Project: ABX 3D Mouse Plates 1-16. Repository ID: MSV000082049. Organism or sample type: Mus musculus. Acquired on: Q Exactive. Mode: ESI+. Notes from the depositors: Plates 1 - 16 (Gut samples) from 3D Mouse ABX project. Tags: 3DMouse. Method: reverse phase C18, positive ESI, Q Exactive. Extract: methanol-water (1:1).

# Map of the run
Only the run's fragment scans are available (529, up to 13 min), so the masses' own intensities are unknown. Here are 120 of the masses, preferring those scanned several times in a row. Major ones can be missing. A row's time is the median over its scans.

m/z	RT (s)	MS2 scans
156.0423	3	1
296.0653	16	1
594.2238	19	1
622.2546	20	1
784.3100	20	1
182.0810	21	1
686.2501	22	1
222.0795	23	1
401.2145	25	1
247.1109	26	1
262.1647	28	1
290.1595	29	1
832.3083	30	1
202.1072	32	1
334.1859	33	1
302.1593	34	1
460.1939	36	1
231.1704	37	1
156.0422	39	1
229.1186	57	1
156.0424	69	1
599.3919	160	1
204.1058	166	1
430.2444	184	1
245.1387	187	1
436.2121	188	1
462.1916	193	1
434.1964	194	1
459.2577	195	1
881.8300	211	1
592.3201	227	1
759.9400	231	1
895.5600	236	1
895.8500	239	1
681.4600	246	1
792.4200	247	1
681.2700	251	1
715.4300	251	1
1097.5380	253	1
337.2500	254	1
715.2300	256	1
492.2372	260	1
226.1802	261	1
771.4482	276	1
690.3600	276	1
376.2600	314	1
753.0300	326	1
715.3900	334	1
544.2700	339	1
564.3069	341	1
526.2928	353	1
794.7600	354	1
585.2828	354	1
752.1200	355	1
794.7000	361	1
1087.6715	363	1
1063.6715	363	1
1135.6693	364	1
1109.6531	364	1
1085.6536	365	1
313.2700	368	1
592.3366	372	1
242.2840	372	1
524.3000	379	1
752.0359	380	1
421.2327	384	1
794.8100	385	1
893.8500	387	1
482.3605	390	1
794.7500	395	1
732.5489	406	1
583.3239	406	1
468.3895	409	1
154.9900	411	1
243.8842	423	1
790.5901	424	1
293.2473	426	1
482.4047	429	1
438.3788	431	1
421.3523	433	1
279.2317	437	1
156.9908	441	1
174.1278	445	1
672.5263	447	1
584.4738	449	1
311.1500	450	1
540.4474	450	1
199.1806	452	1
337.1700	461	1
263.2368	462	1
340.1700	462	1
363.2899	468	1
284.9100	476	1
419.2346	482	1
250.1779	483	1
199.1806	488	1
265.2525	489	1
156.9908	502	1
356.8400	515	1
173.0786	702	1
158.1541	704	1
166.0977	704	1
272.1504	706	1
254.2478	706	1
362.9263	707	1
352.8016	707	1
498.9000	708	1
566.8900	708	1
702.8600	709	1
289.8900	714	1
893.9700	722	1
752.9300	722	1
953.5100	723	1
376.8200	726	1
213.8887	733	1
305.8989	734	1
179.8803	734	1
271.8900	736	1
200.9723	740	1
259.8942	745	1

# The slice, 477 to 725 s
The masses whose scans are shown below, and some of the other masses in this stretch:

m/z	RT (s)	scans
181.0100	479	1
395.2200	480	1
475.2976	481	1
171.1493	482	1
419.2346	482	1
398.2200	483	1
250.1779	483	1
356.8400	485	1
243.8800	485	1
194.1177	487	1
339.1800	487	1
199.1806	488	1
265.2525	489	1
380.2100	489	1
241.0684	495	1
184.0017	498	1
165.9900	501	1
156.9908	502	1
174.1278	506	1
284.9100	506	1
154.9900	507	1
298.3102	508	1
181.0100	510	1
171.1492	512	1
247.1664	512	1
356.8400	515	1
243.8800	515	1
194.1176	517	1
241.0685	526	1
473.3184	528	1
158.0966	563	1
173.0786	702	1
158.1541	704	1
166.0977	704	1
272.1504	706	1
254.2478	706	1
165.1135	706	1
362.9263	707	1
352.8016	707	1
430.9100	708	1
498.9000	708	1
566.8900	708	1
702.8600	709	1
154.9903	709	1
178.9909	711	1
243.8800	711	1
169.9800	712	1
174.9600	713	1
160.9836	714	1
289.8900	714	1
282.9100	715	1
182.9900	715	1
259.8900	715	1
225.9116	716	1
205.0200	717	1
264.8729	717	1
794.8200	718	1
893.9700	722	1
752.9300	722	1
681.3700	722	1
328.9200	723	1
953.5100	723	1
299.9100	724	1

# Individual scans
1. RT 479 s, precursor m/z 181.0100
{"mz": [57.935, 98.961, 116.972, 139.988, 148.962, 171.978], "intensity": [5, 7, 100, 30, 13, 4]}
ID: Likely inorganic or metal-containing ion. Confidence 0.80.

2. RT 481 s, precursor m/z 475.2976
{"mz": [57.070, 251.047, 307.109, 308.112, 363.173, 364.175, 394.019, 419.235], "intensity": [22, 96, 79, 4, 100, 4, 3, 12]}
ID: [M+H]+ of C28H43O4P; best candidate, uncertain: bis(2,4-ditert-butylphenyl) hydrogen phosphate, CC(C)(C)c1ccc(OP(=O)(O)Oc2ccc(C(C)(C)C)cc2C(C)(C)C)c(C(C)(C)C)c1. Confidence 0.58.
Peaks:
- 419.235 = C24H36O4P+ (loss of C4H8)
- 363.173 = C20H28O4P+ (loss of C8H16)
- 307.109 = C16H20O4P+ (loss of C12H24)
- 251.047 = C12H12O4P+
- 57.070 = C4H9+
Candidates for C28H43O4P [M+H]+, with the chance of each:
- 0.58 bis(2,4-ditert-butylphenyl) hydrogen phosphate, CC(C)(C)c1ccc(OP(=O)(O)Oc2ccc(C(C)(C)C)cc2C(C)(C)C)c(C(C)(C)C)c1
- 0.42 not listed

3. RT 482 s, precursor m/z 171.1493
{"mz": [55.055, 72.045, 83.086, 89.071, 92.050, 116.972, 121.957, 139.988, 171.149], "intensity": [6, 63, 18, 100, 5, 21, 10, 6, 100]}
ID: [M+H]+ of C9H18N2O; best candidate, uncertain: 3-Cyclohexyl-1,1-dimethylurea, CN(C)C(=O)NC1CCCCC1. Confidence 0.57.
Peaks:
- 171.149 = precursor
- 92.050 = C6H6N+
- 89.071 = C3H9N2O+ (loss of C6H10)
- 83.086 = C6H11+ (loss of C3H8N2O)
- 72.045 = C3H6NO+ (loss of C6H13N)
- 55.055 = C4H7+ (loss of C5H12N2O)
Candidates for C9H18N2O [M+H]+, with the chance of each:
- 0.57 3-Cyclohexyl-1,1-dimethylurea, CN(C)C(=O)NC1CCCCC1
- 0.43 not listed

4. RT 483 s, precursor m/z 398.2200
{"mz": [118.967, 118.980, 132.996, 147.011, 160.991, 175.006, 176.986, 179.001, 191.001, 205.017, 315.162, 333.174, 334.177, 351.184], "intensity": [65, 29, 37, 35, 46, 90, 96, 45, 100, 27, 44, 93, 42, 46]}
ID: Ranked ion formulas (unconfirmed): C17H36NO7S+, score 0.18.

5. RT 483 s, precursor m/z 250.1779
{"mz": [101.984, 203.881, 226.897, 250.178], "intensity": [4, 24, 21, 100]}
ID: Ion formula C13H25NNaO2+; adduct and structure open. Another ion of the same compound would help confirm this.

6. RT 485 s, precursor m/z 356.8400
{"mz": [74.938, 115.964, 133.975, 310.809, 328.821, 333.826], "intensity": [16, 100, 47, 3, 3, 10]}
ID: Likely inorganic or metal-containing ion. Confidence 0.80.

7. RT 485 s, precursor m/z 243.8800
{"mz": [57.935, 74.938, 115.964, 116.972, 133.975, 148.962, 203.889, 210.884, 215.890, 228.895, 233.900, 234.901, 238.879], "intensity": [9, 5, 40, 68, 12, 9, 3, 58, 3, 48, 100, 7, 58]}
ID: Likely inorganic or metal-containing ion. Confidence 0.80.

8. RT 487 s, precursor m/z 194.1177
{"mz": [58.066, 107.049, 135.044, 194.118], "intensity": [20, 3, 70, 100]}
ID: [M]+ of C11H16NO2; best candidate, uncertain: (4-carboxyphenyl)methyl-trimethylazanium, C[N+](C)(C)Cc1ccc(C(=O)O)cc1. Confidence 0.58.
Peaks:
- 194.118 = precursor
- 135.044 = C8H7O2+ (loss of C3H9N)
- 107.049 = C7H7O+ (loss of C4H9NO)
- 58.066 = C3H8N+ (loss of C8H8O2)
Candidates for C11H16NO2 [M]+, with the chance of each:
- 0.58 (4-carboxyphenyl)methyl-trimethylazanium, C[N+](C)(C)Cc1ccc(C(=O)O)cc1
- 0.06 (3-carboxyphenyl)methyl-trimethylazanium, C[N+](C)(C)Cc1cccc(C(=O)O)c1
- 0.36 not listed

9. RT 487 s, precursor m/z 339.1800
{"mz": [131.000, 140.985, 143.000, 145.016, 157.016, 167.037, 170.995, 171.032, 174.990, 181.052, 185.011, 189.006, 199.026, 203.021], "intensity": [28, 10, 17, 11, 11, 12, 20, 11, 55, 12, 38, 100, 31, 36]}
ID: Likely metal adduct ion. Confidence 0.66.

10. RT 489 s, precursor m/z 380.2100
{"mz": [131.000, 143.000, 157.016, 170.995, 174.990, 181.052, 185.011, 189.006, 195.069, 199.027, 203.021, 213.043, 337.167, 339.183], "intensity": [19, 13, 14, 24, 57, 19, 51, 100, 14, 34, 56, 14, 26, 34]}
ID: Likely metal adduct ion. Confidence 0.87.

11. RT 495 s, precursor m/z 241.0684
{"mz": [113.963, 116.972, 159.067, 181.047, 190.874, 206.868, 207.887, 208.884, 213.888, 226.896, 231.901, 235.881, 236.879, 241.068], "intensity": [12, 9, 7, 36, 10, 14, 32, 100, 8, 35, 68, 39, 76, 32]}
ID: Likely inorganic or metal-containing ion. Confidence 0.80.

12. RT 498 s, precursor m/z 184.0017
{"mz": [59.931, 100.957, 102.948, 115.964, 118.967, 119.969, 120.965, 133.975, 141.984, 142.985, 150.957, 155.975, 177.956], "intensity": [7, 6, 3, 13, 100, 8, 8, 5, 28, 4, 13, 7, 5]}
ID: Likely inorganic or metal-containing ion. Confidence 0.80.

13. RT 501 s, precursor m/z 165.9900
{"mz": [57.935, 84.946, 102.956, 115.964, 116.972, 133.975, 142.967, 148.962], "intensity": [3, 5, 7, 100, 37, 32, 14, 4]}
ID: Likely inorganic or metal-containing ion. Confidence 0.80.

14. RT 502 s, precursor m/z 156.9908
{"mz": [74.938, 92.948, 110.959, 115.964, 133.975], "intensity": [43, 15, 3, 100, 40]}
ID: Likely inorganic or metal-containing ion. Confidence 0.80.

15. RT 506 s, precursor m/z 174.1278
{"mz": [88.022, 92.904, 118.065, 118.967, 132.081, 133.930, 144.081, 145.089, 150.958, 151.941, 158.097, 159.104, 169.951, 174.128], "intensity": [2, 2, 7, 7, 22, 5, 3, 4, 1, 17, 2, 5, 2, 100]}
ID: Likely 2,2,4-Trimethyl-1,2-dihydroquinoline, CC1=CC(C)(C)Nc2ccccc21 (C12H15N, [M+H]+). Confidence 0.80.
Peaks:
- 174.128 = precursor
- 159.104 = C11H13N+•
- 158.097 = C11H12N+ (loss of CH4)
- 145.089 = C10H11N+•
- 144.081 = C10H10N+ (loss of C2H6)
- 132.081 = C9H10N+ (loss of C3H6)
- 118.065 = C8H8N+ (loss of C4H8)
Candidates for C12H15N [M+H]+, with the chance of each:
- 0.80 2,2,4-Trimethyl-1,2-dihydroquinoline, CC1=CC(C)(C)Nc2ccccc21
- 0.20 not listed

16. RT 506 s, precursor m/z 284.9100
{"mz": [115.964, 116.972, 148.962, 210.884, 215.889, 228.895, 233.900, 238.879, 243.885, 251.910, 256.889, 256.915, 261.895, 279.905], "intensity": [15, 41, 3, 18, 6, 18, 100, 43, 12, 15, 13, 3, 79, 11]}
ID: Likely inorganic or metal-containing ion. Confidence 0.80.

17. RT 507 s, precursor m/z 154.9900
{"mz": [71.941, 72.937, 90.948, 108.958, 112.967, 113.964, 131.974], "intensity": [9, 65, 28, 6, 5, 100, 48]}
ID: Likely inorganic or metal-containing ion. Confidence 0.80.

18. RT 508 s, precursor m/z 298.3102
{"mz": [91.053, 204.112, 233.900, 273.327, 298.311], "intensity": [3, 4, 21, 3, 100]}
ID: Ion formula C19H40NO+; adduct and structure open.

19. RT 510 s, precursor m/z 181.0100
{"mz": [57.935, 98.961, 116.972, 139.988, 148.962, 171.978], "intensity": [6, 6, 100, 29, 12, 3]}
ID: Likely inorganic or metal-containing ion. Confidence 0.80.

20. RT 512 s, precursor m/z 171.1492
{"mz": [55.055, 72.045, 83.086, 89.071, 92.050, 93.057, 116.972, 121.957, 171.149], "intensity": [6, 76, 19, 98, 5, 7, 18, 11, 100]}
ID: [M+H]+ of C9H18N2O; best candidate, uncertain: 3-Cyclohexyl-1,1-dimethylurea, CN(C)C(=O)NC1CCCCC1. Confidence 0.58.
Peaks:
- 171.149 = precursor
- 92.050 = C6H6N+
- 89.071 = C3H9N2O+ (loss of C6H10)
- 83.086 = C6H11+ (loss of C3H8N2O)
- 72.045 = C3H6NO+ (loss of C6H13N)
- 55.055 = C4H7+ (loss of C5H12N2O)
Candidates for C9H18N2O [M+H]+, with the chance of each:
- 0.58 3-Cyclohexyl-1,1-dimethylurea, CN(C)C(=O)NC1CCCCC1
- 0.42 not listed

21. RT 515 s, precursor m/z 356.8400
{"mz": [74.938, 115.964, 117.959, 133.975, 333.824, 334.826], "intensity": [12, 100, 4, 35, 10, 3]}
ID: Likely inorganic or metal-containing ion. Confidence 0.80.

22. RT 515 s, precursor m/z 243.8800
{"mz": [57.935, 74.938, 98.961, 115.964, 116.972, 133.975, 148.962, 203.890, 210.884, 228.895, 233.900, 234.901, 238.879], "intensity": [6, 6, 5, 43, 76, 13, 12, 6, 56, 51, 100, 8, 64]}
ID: Likely inorganic or metal-containing ion. Confidence 0.80.

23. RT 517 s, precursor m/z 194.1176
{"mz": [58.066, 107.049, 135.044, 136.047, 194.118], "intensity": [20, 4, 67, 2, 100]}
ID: [M]+ of C11H16NO2; best candidate, uncertain: (4-carboxyphenyl)methyl-trimethylazanium, C[N+](C)(C)Cc1ccc(C(=O)O)cc1. Confidence 0.58.
Peaks:
- 194.118 = precursor
- 135.044 = C8H7O2+ (loss of C3H9N)
- 107.049 = C7H7O+ (loss of C4H9NO)
- 58.066 = C3H8N+ (loss of C8H8O2)
Candidates for C11H16NO2 [M]+, with the chance of each:
- 0.58 (4-carboxyphenyl)methyl-trimethylazanium, C[N+](C)(C)Cc1ccc(C(=O)O)cc1
- 0.06 (3-carboxyphenyl)methyl-trimethylazanium, C[N+](C)(C)Cc1cccc(C(=O)O)c1
- 0.36 not listed

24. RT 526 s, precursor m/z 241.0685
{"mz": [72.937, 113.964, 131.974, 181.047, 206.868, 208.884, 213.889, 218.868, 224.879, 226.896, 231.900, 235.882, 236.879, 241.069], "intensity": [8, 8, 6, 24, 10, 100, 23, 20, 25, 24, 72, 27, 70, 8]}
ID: Likely inorganic or metal-containing ion. Confidence 0.80.

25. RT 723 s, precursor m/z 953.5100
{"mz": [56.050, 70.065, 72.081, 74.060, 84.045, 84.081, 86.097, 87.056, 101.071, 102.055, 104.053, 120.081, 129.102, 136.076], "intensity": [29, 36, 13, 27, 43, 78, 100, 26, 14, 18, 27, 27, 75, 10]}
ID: By mass alone: 136.076 C8H10NO+, 129.102 C6H13N2O+, 120.081 C8H10N+, 102.055 C4H8NO2+, 101.071 C4H9N2O+, 87.056 C3H7N2O+, 86.097 C5H12N+, 84.081 C5H10N+, 84.045 C4H6NO+, 74.060 C3H8NO+, 72.081 C4H10N+, 70.065 C4H8N+, 56.050 C3H6N+. Often a marker: 120.081 (phenylalanine immonium), 86.097 (leucine or isoleucine immonium), 84.081 (lysine or pipecolate immonium); isomers are possible.

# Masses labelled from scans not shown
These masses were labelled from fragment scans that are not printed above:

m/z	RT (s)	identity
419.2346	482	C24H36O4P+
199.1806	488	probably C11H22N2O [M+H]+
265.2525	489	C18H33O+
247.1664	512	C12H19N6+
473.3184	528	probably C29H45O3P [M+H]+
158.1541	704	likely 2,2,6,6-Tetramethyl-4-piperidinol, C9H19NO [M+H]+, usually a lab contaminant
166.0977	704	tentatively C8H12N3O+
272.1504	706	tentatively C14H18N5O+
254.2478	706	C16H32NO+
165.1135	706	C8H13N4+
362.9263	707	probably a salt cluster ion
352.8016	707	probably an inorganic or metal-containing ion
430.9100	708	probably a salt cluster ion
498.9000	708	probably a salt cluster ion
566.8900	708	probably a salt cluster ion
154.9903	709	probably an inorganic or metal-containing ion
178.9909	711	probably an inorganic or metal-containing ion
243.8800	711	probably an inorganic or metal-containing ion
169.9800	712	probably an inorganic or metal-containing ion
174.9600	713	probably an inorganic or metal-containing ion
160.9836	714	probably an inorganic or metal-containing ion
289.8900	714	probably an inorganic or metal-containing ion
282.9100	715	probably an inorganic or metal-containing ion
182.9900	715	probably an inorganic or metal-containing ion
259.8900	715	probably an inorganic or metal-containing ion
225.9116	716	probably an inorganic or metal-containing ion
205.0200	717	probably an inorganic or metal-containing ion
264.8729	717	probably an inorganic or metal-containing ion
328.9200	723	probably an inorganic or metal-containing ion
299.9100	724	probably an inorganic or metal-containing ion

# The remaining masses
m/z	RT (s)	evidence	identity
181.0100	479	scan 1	probably an inorganic or metal-containing ion
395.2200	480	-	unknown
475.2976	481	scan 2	tentatively bis(2,4-ditert-butylphenyl) hydrogen phosphate, C28H43O4P [M+H]+, usually a lab contaminant
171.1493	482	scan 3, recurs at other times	tentatively 3-Cyclohexyl-1,1-dimethylurea, C9H18N2O [M+H]+ (perhaps background, or a peak's tail)
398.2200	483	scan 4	unknown
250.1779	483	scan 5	probably C13H25NNaO2+
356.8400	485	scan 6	probably an inorganic or metal-containing ion
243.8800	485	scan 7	probably an inorganic or metal-containing ion
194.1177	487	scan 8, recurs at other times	tentatively (4-carboxyphenyl)methyl-trimethylazanium, C11H16NO2 [M]+, usually a lab contaminant (perhaps background, or a peak's tail)
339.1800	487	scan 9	probably a metal adduct ion
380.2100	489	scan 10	probably a metal adduct ion
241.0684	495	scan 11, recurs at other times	probably an inorganic or metal-containing ion (perhaps background, or a peak's tail)
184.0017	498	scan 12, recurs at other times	probably an inorganic or metal-containing ion (perhaps background, or a peak's tail)
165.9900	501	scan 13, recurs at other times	probably an inorganic or metal-containing ion (perhaps background, or a peak's tail)
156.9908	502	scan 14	probably an inorganic or metal-containing ion
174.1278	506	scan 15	likely 2,2,4-Trimethyl-1,2-dihydroquinoline, C12H15N [M+H]+, usually a lab contaminant
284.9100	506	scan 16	probably an inorganic or metal-containing ion
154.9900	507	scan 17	probably an inorganic or metal-containing ion
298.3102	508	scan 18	probably C19H40NO+
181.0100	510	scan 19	probably an inorganic or metal-containing ion
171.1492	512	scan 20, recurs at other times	tentatively 3-Cyclohexyl-1,1-dimethylurea, C9H18N2O [M+H]+ (perhaps background, or a peak's tail)
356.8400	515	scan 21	probably an inorganic or metal-containing ion
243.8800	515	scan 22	probably an inorganic or metal-containing ion
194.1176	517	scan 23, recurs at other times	tentatively (4-carboxyphenyl)methyl-trimethylazanium, C11H16NO2 [M]+, usually a lab contaminant (perhaps background, or a peak's tail)
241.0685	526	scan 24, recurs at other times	probably an inorganic or metal-containing ion (perhaps background, or a peak's tail)
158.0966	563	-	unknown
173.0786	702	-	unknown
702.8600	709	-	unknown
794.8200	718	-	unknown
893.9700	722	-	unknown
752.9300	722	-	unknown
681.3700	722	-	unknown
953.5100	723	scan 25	unknown